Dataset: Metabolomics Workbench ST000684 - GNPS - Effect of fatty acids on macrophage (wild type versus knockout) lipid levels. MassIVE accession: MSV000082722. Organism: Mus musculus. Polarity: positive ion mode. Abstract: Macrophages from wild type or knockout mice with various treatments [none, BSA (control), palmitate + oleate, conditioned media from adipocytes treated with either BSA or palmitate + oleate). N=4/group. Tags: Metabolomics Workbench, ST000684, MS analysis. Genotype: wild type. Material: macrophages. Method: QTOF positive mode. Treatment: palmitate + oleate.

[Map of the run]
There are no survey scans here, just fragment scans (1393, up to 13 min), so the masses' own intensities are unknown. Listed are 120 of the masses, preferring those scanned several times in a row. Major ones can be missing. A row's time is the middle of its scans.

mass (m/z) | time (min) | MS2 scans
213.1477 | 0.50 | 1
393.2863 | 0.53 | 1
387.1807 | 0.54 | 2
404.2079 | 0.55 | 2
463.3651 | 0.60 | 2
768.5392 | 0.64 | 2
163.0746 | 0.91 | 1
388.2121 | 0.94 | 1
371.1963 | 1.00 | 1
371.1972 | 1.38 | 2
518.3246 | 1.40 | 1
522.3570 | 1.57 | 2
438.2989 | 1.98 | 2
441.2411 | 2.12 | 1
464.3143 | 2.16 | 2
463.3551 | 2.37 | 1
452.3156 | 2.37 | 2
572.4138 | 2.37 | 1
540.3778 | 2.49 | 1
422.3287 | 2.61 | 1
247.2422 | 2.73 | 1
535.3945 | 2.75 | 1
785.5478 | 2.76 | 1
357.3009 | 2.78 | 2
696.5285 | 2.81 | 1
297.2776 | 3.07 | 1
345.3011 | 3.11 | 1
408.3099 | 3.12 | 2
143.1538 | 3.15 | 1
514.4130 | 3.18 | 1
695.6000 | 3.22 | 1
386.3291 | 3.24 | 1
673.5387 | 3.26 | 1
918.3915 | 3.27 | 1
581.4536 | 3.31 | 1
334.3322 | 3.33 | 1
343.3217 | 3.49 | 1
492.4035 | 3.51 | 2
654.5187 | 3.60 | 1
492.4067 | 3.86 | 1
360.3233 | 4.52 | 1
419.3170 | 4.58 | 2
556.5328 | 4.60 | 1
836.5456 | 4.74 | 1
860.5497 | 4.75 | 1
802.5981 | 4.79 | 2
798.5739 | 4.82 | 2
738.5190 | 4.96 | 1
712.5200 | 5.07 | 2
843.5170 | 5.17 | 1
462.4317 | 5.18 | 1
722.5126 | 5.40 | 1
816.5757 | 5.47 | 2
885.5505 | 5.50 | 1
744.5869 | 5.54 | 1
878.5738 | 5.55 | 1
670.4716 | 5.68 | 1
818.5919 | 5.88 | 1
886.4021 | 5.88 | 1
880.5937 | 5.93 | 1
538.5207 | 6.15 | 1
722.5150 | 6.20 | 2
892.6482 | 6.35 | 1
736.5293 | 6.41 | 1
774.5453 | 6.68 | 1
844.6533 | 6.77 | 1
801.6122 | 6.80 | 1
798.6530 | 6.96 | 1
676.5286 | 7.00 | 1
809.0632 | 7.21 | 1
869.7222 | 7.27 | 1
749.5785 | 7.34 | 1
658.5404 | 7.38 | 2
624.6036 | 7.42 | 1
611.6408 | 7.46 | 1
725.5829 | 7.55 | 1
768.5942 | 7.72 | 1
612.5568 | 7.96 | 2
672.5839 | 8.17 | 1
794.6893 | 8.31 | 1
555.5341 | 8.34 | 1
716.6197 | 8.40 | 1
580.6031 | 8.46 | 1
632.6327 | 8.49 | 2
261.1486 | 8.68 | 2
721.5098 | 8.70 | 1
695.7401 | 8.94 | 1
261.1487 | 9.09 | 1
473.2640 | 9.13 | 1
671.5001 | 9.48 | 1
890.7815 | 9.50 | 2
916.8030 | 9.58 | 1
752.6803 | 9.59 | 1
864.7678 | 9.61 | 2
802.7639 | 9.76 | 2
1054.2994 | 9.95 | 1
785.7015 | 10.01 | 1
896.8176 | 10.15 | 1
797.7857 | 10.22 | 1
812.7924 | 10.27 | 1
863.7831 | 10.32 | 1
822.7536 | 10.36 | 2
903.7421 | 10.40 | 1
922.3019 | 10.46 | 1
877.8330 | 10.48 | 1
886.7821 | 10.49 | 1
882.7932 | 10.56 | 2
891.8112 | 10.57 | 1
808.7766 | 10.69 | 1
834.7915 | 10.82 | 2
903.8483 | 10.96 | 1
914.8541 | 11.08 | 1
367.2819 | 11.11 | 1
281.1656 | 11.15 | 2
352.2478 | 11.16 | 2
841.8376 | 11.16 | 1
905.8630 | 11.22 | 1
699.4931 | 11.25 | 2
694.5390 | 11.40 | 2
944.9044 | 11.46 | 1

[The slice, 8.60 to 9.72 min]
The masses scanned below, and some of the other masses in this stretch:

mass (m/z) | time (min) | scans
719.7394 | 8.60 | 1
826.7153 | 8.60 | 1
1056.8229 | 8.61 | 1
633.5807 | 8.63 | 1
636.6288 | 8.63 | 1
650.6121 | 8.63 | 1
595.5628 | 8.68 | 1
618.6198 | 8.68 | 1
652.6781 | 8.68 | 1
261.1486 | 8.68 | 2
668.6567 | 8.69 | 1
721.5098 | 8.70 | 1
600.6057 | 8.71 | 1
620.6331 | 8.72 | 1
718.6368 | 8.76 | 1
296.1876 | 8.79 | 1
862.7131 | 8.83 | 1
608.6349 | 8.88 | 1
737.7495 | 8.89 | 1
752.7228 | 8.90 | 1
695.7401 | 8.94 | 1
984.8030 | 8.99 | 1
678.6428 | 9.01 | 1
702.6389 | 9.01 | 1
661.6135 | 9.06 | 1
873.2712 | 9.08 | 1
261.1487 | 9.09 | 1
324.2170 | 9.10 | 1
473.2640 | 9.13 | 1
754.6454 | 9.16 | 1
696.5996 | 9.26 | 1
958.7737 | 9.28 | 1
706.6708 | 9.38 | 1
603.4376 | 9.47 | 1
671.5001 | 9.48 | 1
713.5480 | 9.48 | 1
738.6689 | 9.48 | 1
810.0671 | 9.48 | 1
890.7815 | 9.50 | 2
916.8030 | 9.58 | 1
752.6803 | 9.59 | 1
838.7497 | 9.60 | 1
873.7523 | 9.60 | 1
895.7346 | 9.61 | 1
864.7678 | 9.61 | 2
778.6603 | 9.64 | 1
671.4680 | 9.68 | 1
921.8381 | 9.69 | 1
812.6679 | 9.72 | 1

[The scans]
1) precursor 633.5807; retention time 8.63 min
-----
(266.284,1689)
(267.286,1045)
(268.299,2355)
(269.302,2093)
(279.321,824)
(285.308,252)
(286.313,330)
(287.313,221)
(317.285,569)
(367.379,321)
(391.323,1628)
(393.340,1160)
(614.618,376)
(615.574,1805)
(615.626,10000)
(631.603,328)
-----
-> Best ion formula, uncertain: C41H77O4+.

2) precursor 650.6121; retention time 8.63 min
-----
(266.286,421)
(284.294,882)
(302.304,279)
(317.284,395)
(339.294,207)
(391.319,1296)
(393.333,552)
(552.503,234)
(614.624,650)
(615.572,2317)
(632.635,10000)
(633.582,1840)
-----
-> Neutral losses: NH3 to 633.582, H2O + NH3 to 615.572. No confident formula. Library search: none.

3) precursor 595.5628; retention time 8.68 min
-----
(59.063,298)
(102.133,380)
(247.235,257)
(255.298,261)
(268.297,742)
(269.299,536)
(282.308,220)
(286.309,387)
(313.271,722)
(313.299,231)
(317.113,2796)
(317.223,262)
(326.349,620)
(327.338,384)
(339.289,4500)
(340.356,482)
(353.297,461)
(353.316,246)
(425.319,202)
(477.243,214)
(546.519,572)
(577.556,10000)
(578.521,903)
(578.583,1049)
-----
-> Best ion formula, uncertain: C38H75O4+.
Peaks:
- m/z 339.289 C21H39O3+
- m/z 577.556 C38H73O3+

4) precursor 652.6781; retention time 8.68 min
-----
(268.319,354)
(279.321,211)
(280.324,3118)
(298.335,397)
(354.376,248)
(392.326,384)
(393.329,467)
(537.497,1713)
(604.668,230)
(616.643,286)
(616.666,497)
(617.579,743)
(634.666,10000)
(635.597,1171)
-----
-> Reads as inorganic or metal-containing ion.

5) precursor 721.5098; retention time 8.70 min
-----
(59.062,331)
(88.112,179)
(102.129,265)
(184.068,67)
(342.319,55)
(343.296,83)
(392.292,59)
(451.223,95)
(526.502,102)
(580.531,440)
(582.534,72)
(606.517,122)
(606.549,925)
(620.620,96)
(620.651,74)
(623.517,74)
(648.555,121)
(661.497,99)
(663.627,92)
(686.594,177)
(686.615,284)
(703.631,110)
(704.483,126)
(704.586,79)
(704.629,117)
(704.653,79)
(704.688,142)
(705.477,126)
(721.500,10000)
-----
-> Neutral losses: NH3 to 704.483. Small ions: 102.129 C6H16N+, 88.112 C5H14N+. No confident formula. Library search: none.

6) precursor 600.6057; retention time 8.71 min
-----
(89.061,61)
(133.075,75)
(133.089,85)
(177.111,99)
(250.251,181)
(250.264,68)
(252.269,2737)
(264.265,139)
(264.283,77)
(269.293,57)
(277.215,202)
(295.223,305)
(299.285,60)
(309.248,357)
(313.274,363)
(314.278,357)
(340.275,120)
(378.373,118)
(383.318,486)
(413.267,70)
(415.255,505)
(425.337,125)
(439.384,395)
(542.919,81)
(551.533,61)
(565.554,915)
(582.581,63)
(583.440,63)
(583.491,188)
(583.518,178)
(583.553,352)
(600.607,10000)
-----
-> Best ion formula, uncertain: C41H78NO+. This ion alone may not settle the call.

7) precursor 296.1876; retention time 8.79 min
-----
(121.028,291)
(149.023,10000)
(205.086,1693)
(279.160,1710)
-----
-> Likely Dibutyl phthalate, CCCCOC(=O)c1ccccc1C(=O)OCCCC or a close isomer (C16H22O4, [M+NH4]+). Class: Benzene and substituted derivatives.
Peaks:
- m/z 149.023 C8H5O3+
- m/z 279.160 C16H23O4+
Chance of each structure for C16H22O4 [M+NH4]+:
- Dibutyl phthalate, CCCCOC(=O)c1ccccc1C(=O)OCCCC 45%
- Diisobutyl phthalate, CC(C)COC(=O)c1ccccc1C(=O)OCC(C)C 3%
- not listed 52%

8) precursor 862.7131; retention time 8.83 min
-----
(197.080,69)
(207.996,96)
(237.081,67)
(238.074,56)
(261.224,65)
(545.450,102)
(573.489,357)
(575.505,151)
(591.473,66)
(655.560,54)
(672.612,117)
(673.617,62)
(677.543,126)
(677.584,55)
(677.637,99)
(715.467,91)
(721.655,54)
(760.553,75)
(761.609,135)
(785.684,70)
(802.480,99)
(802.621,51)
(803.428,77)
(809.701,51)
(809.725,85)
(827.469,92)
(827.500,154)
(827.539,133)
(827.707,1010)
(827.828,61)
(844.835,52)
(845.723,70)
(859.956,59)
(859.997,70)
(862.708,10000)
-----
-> Best ion formula, uncertain: C48H98N2O8P+. What was isolated is the M+1 isotope of that ion.

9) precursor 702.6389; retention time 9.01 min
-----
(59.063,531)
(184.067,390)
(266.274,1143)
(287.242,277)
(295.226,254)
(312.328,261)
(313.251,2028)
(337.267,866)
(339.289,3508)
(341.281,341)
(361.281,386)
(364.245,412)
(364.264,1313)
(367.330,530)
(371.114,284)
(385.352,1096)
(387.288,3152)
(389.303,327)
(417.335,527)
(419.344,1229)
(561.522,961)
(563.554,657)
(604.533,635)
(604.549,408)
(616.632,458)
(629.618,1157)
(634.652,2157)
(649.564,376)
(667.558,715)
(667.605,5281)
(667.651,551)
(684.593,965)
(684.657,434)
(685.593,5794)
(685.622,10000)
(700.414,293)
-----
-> Best ion formula, uncertain: C45H84NO4+.

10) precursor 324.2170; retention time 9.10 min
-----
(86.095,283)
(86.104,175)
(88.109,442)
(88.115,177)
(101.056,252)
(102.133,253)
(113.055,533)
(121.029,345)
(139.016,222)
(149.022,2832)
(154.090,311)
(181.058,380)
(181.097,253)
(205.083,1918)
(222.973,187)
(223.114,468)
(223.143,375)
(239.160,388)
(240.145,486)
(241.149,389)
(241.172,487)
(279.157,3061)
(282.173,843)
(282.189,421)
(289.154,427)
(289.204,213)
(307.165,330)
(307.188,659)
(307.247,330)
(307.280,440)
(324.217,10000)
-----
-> Best ion formula, uncertain: C18H30NO4+. The call may need more than this one scan.

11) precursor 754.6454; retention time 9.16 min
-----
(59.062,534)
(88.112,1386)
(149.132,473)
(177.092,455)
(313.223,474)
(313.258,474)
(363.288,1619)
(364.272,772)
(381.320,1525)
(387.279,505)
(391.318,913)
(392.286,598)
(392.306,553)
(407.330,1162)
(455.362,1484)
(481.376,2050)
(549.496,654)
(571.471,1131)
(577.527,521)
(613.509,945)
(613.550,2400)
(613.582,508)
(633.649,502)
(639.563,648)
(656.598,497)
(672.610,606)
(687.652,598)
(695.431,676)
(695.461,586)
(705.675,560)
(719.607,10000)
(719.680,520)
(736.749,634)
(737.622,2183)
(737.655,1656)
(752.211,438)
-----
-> Neutral losses: H2O + NH3 to 719.607. Small ions: 88.112 C5H14N+. No confident formula. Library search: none.

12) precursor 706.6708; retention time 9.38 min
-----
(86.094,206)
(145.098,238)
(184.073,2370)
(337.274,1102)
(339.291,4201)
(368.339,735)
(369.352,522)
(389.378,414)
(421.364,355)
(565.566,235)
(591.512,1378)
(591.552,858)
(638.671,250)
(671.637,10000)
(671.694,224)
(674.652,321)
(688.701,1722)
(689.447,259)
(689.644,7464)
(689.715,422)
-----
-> Best ion formula, uncertain: C45H88NO4+.
Peaks:
- m/z 337.274 C21H37O3+
- m/z 339.291 C21H39O3+
- m/z 369.352 C27H45+
- m/z 389.378 C27H49O+
- m/z 671.637 C45H83O3+
- m/z 689.644 C45H85O4+

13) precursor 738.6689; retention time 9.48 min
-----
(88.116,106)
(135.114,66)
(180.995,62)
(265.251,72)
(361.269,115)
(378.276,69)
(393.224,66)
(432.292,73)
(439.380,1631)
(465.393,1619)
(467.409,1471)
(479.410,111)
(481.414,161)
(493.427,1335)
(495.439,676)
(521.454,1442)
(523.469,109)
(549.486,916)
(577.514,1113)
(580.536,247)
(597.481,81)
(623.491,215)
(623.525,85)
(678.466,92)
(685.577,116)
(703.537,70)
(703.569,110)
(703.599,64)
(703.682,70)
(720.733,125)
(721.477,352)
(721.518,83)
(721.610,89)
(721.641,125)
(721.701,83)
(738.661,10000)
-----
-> Formula candidates: C44H88N3O5+, score 0.12. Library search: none.

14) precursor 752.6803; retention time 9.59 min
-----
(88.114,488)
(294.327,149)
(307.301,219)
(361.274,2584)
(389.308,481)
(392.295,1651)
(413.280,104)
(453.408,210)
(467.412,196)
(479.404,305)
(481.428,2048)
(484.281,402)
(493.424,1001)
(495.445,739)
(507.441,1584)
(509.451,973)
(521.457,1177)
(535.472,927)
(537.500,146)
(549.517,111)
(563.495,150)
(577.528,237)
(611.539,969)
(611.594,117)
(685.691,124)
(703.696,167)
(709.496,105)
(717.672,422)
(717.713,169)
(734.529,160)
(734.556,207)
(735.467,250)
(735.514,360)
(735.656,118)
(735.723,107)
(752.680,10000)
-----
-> Best ion formula, uncertain: C46H90NO6+. This scan alone may not settle the call.
Peaks:
- m/z 307.301 C21H39O+
- m/z 361.274 C23H37O3+
- m/z 467.412 C29H55O4+
- m/z 481.428 C30H57O4+
- m/z 493.424 C31H57O4+
- m/z 507.441 C32H59O4+
- m/z 521.457 C33H61O4+
- m/z 535.472 C34H63O4+
- m/z 611.594 C39H79O4+
- m/z 752.680 C46H90NO6+ (precursor)

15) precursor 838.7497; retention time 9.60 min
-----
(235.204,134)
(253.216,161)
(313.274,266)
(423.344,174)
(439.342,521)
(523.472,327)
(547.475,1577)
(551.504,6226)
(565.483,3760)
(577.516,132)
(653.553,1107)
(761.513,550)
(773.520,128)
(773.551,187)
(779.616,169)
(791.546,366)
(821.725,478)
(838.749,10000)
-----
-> Best ion formula, uncertain: C51H100NO7+.
Peaks:
- m/z 313.274 C19H37O3+
- m/z 439.342 C26H47O5+
- m/z 523.472 C33H63O4+
- m/z 551.504 C35H67O4+
- m/z 565.483 C35H65O5+
- m/z 821.725 C51H97O7+
- m/z 838.749 C51H100NO7+ (precursor)

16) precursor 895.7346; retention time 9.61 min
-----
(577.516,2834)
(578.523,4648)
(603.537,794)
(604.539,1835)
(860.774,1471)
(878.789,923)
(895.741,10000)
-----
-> Best ion formula, uncertain: C55H100NaO7+.
Peaks:
- m/z 603.537 C39H71O4+
- m/z 895.741 C55H100NaO7+ (precursor)

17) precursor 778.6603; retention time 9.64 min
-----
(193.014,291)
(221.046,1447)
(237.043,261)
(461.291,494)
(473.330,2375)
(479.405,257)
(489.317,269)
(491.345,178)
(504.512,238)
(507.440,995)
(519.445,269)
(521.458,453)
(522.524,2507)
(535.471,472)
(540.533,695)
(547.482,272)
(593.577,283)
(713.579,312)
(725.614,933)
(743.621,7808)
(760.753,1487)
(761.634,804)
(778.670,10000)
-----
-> Neutral losses: NH3 to 761.634, H2O + NH3 to 743.621. No confident formula. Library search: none.

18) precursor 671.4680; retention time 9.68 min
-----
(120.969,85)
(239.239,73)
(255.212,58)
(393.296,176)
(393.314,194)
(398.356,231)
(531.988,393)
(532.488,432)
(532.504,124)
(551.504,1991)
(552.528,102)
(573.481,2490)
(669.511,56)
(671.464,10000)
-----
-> Best ion formula, uncertain: C37H68O8P+.

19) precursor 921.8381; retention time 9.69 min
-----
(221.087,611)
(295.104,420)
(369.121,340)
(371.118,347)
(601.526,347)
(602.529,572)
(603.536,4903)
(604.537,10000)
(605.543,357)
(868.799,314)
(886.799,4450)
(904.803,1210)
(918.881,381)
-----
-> Best ion formula, uncertain: C57H110NO7+. Class: Glycerolipids. What was isolated is the M+1 isotope of that ion.

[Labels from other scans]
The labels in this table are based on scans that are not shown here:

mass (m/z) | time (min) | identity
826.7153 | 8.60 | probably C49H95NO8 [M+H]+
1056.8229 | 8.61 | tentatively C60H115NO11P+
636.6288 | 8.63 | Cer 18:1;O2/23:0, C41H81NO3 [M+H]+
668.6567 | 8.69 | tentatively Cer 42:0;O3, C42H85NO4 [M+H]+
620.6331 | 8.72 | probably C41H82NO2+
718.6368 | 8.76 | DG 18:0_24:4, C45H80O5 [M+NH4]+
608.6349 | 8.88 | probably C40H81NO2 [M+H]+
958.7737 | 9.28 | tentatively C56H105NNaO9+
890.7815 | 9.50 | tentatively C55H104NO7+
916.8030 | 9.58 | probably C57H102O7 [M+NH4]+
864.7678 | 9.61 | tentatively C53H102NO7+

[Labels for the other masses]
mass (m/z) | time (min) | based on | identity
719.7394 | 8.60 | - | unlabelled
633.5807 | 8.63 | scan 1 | tentatively C41H77O4+
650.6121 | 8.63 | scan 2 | unlabelled
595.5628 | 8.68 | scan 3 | tentatively C38H75O4+
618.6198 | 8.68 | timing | probably [M+H-H2O]+ of the molecule that gives 636.6288 (Cer 18:1;O2/23:0)
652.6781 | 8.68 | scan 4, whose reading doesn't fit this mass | unlabelled
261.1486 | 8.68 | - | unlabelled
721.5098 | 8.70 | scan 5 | unlabelled
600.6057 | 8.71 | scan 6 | tentatively C41H78NO+
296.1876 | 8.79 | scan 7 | likely Dibutyl phthalate or an isomer, C16H22O4 [M+NH4]+, usually a lab contaminant
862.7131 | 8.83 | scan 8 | perhaps an isotope peak of C48H98N2O8P+
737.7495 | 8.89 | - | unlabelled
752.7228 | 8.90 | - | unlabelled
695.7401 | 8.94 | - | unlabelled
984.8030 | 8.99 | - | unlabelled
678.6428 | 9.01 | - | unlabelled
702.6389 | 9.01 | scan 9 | tentatively C45H84NO4+
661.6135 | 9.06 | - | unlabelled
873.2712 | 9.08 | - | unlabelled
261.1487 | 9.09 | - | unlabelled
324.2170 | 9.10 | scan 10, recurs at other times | tentatively C18H30NO4+ (perhaps background, or a peak's tail)
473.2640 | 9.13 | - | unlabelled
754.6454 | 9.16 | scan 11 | unlabelled
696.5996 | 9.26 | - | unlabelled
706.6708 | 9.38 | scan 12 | tentatively C45H88NO4+
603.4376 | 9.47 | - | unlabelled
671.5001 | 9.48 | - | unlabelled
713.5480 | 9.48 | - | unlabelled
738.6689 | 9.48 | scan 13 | unlabelled
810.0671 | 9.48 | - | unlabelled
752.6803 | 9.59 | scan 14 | tentatively C46H90NO6+
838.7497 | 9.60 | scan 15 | tentatively C51H100NO7+
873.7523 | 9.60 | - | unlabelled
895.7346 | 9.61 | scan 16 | tentatively C55H100NaO7+
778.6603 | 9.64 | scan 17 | unlabelled
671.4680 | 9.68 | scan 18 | tentatively C37H68O8P+
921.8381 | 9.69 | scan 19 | perhaps an isotope peak of C57H110NO7+
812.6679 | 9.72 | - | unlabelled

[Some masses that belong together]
- At 8.63 min, 2 masses probably come from one molecule, Cer 18:1;O2/23:0 (C41H81NO3): 636.6288 [M+H]+ and 618.6198 [M+H-H2O]+.